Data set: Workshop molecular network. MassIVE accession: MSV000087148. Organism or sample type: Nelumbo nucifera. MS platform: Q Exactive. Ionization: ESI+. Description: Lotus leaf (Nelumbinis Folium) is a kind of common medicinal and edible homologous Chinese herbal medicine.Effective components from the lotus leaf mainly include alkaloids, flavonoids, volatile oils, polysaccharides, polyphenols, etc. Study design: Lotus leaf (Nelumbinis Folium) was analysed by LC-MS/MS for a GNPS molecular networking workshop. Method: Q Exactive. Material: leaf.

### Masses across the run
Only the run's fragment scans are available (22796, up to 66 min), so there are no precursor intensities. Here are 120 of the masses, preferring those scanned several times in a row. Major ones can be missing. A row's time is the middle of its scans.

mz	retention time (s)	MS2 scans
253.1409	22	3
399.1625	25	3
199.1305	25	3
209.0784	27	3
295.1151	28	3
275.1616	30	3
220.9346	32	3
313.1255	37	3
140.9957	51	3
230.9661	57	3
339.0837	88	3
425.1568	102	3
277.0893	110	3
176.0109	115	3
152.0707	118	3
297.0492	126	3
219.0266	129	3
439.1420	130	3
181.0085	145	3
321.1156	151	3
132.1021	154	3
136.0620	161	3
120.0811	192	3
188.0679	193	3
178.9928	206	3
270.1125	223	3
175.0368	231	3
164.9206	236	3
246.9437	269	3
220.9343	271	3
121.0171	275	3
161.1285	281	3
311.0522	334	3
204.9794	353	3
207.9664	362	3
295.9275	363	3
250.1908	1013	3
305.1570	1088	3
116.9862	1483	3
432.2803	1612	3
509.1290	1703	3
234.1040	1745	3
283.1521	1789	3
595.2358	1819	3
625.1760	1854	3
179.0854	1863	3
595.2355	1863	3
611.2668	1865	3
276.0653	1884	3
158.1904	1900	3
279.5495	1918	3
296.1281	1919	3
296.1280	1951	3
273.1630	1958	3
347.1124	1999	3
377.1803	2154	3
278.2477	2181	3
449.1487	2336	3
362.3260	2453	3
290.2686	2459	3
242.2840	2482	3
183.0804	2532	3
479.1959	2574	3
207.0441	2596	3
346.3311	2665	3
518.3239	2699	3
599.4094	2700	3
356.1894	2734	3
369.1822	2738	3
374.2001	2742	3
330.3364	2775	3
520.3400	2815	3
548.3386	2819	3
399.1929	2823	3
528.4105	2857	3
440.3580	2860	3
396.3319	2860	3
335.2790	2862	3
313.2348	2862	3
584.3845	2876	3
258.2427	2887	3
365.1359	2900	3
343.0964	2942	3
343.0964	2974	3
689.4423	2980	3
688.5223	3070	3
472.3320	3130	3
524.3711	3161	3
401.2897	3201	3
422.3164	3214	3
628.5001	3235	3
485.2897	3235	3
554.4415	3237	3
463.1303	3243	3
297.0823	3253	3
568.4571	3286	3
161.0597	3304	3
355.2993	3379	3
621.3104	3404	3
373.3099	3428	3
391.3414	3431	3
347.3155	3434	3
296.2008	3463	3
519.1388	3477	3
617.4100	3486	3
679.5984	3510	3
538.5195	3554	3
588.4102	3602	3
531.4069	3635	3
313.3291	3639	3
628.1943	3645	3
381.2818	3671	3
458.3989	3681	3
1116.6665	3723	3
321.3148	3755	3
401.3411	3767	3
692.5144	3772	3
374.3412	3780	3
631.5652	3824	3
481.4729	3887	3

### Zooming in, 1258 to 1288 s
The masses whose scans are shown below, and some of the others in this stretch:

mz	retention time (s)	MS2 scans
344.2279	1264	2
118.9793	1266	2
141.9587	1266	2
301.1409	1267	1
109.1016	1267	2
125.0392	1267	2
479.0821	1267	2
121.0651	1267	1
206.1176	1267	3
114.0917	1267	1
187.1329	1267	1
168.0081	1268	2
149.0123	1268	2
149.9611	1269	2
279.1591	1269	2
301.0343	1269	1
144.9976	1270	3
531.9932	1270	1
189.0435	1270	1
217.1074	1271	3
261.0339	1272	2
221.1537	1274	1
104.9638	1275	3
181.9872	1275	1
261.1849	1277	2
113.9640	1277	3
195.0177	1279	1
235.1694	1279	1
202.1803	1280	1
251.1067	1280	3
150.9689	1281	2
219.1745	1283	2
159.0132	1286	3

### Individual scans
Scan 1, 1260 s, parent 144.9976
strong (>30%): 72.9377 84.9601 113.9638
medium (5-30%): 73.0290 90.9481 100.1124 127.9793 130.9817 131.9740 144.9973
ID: Likely inorganic or metal-containing ion. Confidence 0.80.

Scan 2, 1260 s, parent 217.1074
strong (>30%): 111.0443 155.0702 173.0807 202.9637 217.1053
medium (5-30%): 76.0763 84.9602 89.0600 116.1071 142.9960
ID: Small ions: 155.0702 C8H11O3+, 111.0443 C6H7O2+, 89.0600 C4H9O2+. Possible markers: 89.0600 (polyethylene glycol unit). Formula: undetermined. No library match.

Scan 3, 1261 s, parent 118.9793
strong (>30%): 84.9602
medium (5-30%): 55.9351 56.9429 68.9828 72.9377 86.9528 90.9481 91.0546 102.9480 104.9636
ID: Likely inorganic or metal-containing ion. Confidence 0.80.

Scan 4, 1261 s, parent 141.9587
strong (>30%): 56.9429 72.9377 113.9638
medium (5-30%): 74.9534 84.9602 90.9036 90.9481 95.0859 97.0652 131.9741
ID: Likely inorganic or metal-containing ion. Confidence 0.80.

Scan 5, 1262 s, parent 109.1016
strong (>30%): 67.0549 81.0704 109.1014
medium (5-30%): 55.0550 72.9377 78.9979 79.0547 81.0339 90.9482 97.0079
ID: Tentative composition C8H13+. Confidence 0.70.
Fragment ions:
109.1014 C8H13+ precursor
81.0704 C6H9+ (C2H4 lost)
79.0547 C6H7+ (C2H6 lost)
67.0549 C5H7+ (C3H6 lost)
55.0550 C4H7+ (C4H6 lost)

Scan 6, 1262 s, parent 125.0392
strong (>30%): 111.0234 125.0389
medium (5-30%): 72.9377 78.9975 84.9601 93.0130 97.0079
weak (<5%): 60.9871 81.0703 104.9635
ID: Losses from the precursor: C2H4 to 97.0079, CH4O to 93.0130, C2H6O to 78.9975. Formula: undetermined. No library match.

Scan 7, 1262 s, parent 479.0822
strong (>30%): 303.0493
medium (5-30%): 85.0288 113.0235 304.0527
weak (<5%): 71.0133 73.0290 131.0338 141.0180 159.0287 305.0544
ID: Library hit: Quercetin-3-O-glucuronide; C21H18O13; [M+H]+; O=C(O)C1OC(Oc2c(-c3ccc(O)c(O)c3)oc3cc(O)cc(O)c3c2=O)C(O)C(O)C1O. Stereochemistry is not determined.
Fragment ions:
303.0493 C15H11O7+
159.0287 C6H7O5+
141.0180 C6H5O4+
131.0338 C5H7O4+
113.0235 C5H5O3+
85.0288 C4H5O2+
73.0290 C3H5O2+
71.0133 C3H3O2+

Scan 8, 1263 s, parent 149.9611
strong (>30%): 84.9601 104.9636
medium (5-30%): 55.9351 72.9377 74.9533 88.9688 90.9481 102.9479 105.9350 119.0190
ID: Likely inorganic or metal-containing ion. Confidence 0.80.

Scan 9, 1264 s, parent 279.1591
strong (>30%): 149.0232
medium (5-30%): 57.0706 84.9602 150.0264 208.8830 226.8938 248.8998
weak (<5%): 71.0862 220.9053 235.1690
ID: Ion formula C16H23O4+; adduct and structure open. Confidence 1.00. Likely class: Benzene and substituted derivatives.
Structure candidates for C16H22O4 [M+H]+, most likely first:
Octyl hydrogen phthalate, CCCCCCCCOC(=O)c1ccccc1C(=O)O, p=0.14
Diisobutyl phthalate, CC(C)COC(=O)c1ccccc1C(=O)OCC(C)C, p=0.08
MEHP, CCCCC(CC)COC(=O)c1ccccc1C(=O)O, p=0.07
Dibutyl phthalate, CCCCOC(=O)c1ccccc1C(=O)OCCCC, p=0.05
not listed, p=0.66
Fragment ions:
235.1690 C15H23O2+ (CO2 lost)
149.0232 C8H5O3+
57.0706 C4H9+

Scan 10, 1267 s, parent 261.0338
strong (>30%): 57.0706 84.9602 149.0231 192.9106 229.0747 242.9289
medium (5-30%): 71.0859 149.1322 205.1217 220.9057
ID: Small ions: 149.0231 C8H5O3+. Possible markers: 149.0231 (phthalate). Formula: undetermined. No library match.

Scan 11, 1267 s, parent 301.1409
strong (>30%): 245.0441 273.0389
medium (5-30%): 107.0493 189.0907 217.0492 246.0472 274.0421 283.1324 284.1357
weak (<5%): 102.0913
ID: Ion formula C16H22NaO4+; adduct and structure open. This ion alone may not settle the call.

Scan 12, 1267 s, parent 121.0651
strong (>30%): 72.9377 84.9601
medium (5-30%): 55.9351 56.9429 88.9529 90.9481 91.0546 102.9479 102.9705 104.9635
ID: Tentative composition C8H9O+. Possibly formed in the source. Much of the strong signal is not assigned to this ion.

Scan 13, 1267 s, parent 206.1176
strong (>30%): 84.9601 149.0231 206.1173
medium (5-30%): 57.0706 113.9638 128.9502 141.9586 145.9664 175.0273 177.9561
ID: Tentative composition C12H16NO2+. This ion alone may not settle the call. Much of the strong signal is not assigned to this ion.

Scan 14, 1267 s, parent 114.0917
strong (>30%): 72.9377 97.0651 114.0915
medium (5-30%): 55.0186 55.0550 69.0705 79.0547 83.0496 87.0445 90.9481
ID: Ion formula C6H12NO+; adduct and structure open.

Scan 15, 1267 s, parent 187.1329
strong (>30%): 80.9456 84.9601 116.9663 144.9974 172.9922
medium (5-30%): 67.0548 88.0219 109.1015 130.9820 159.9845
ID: Tentative composition C10H19O3+. This spectrum alone may not be enough to confirm it. Much of the strong signal is not assigned to this ion.

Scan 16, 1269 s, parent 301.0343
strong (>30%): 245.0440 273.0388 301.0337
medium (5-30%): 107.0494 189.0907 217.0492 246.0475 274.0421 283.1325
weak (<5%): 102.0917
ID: Ion formula C15H9O7+; adduct and structure open. Confidence 0.95.
Structure candidates for C15H8O7 [M+H]+, most likely first:
O=C1C=CC(c2oc3cc(O)cc(O)c3c(=O)c2O)=CC1=O, p=0.14
Demethylwedelolactone, O=c1oc2cc(O)cc(O)c2c2oc3cc(O)c(O)cc3c12, p=0.04
not listed, p=0.82
Fragment ions:
301.0337 C15H9O7+ precursor
273.0388 C14H9O6+ (CO lost)
245.0440 C13H9O5+ (C2O2 lost)
217.0492 C12H9O4+ (C3O3 lost)

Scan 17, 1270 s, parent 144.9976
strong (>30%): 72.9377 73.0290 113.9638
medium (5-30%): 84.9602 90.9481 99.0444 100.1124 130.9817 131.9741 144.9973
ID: Likely inorganic or metal-containing ion. Confidence 0.80.

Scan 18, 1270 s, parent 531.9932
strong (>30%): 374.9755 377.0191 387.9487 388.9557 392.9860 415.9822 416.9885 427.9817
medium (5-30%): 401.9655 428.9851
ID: Likely inorganic or metal-containing ion. Confidence 0.80.

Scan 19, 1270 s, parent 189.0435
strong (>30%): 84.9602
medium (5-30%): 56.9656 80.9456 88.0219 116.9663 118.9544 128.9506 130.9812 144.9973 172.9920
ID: Formula: undetermined. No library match.

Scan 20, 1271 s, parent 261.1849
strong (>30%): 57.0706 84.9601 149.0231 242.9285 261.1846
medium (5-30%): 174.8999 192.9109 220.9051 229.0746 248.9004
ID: Tentative composition C17H25O2+. This spectrum alone may not be enough to confirm it.

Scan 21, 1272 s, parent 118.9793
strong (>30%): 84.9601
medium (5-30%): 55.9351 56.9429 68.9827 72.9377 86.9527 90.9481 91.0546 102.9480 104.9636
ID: Likely inorganic or metal-containing ion. Confidence 0.80.

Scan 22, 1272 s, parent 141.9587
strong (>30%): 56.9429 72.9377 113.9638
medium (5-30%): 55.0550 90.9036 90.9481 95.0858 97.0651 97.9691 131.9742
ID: Likely inorganic or metal-containing ion. Confidence 0.80.

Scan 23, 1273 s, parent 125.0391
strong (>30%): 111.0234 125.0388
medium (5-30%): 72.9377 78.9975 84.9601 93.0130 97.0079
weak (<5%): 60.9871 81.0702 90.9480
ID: Losses from the precursor: C2H4 to 97.0079, CH4O to 93.0130, C2H6O to 78.9975. Formula: undetermined. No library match.

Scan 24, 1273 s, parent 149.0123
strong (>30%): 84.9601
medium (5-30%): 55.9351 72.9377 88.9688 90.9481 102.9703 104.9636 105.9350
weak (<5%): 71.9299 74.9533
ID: Likely inorganic or metal-containing ion. Confidence 0.80.

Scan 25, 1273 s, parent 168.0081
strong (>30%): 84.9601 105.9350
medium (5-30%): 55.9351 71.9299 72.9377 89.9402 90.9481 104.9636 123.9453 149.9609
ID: Likely inorganic or metal-containing ion. Confidence 0.80.

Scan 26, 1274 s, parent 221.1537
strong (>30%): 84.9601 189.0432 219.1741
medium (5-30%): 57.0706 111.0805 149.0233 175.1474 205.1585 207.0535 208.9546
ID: Ion formula C14H21O2+; adduct and structure open. Much of the strong signal is not assigned to this ion.

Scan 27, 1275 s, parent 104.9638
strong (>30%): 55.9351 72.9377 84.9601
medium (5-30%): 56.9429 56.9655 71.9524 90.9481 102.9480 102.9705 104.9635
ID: Likely inorganic or metal-containing ion. Confidence 0.80.

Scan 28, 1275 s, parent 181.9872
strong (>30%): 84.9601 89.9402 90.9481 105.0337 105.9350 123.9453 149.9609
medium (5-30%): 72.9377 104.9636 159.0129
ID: Likely inorganic or metal-containing ion. Confidence 0.80.

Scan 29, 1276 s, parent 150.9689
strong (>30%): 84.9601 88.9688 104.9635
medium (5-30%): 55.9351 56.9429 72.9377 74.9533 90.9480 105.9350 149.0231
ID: Likely inorganic or metal-containing ion. Confidence 0.80.

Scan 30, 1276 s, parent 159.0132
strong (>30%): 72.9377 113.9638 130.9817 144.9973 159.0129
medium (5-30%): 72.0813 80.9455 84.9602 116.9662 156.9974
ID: Likely inorganic or metal-containing ion. Confidence 0.80.

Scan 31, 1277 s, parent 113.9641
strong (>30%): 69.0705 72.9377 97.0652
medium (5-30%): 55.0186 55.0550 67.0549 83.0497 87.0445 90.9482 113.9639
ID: Probably not a sample metabolite as such: iron adduct ion, FeC2H4NO+. Confidence 0.95.

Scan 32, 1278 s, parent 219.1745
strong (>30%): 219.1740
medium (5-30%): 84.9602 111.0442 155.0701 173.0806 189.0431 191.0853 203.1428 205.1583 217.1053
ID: Ion formula C15H23O+; adduct and structure open.

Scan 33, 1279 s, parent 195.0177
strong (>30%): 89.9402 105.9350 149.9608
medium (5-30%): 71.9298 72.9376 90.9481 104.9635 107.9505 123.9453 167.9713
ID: Likely inorganic or metal-containing ion. Confidence 0.80.

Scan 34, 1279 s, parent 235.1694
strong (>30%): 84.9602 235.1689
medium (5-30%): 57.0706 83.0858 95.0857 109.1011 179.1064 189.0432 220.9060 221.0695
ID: Ion formula C15H23O2+; adduct and structure open.

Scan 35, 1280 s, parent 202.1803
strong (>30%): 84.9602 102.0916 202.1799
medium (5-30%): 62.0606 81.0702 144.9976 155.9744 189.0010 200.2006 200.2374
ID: Tentative composition C11H24NO2+.

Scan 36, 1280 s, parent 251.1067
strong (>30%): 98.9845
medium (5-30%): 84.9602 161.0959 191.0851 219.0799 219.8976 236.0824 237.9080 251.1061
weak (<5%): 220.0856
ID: Tentative composition C17H15O2+. Much of the strong signal is not assigned to this ion.

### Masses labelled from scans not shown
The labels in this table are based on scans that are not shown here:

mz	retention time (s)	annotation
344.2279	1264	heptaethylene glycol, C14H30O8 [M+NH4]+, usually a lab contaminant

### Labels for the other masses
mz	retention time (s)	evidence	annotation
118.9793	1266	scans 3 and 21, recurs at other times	probably an inorganic or metal-containing ion (perhaps background, or a peak's tail)
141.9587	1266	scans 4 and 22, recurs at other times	probably an inorganic or metal-containing ion (perhaps background, or a peak's tail)
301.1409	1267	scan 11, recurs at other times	probably C16H22NaO4+ (perhaps background, or a peak's tail)
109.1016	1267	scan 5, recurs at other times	tentatively C8H13+ (perhaps background, or a peak's tail)
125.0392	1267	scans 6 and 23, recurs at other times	unknown (perhaps background, or a peak's tail)
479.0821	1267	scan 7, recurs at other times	putatively Quercetin-3-O-glucuronide or an isomer, C21H18O13 [M+H]+ (perhaps background, or a peak's tail)
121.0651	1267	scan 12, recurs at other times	tentatively C8H9O+ (the spectrum may be mixed) (perhaps background, or a peak's tail)
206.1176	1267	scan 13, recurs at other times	tentatively C12H16NO2+ (the spectrum may be mixed) (perhaps background, or a peak's tail)
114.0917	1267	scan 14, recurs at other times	probably C6H12NO+ (perhaps background, or a peak's tail)
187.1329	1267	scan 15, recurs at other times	tentatively C10H19O3+ (the spectrum may be mixed) (perhaps background, or a peak's tail)
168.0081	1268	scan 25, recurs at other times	probably an inorganic or metal-containing ion (perhaps background, or a peak's tail)
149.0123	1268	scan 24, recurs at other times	probably an inorganic or metal-containing ion (perhaps background, or a peak's tail)
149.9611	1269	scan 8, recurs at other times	probably an inorganic or metal-containing ion (perhaps background, or a peak's tail)
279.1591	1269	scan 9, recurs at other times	C16H23O4+ (perhaps background, or a peak's tail)
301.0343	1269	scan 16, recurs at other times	C15H9O7+ (perhaps background, or a peak's tail)
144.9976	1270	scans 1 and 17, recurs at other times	probably an inorganic or metal-containing ion (perhaps background, or a peak's tail)
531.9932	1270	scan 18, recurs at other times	probably an inorganic or metal-containing ion (perhaps background, or a peak's tail)
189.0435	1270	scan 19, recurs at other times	unknown (perhaps background, or a peak's tail)
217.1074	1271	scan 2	unknown
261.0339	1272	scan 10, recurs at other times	unknown (perhaps background, or a peak's tail)
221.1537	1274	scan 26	probably C14H21O2+ (the spectrum may be mixed)
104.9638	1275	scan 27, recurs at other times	probably an inorganic or metal-containing ion (perhaps background, or a peak's tail)
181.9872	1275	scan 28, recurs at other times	probably an inorganic or metal-containing ion (perhaps background, or a peak's tail)
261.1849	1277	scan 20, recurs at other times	tentatively C17H25O2+ (perhaps background, or a peak's tail)
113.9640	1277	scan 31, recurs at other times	probably an iron adduct ion (perhaps background, or a peak's tail)
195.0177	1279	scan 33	probably an inorganic or metal-containing ion
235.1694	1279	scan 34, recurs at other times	probably C15H23O2+ (perhaps background, or a peak's tail)
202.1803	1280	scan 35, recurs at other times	tentatively C11H24NO2+ (perhaps background, or a peak's tail)
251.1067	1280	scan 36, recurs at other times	tentatively C17H15O2+ (the spectrum may be mixed) (perhaps background, or a peak's tail)
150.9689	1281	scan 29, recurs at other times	probably an inorganic or metal-containing ion (perhaps background, or a peak's tail)
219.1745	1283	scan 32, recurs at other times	probably C15H23O+ (perhaps background, or a peak's tail)
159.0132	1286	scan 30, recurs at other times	probably an inorganic or metal-containing ion (perhaps background, or a peak's tail)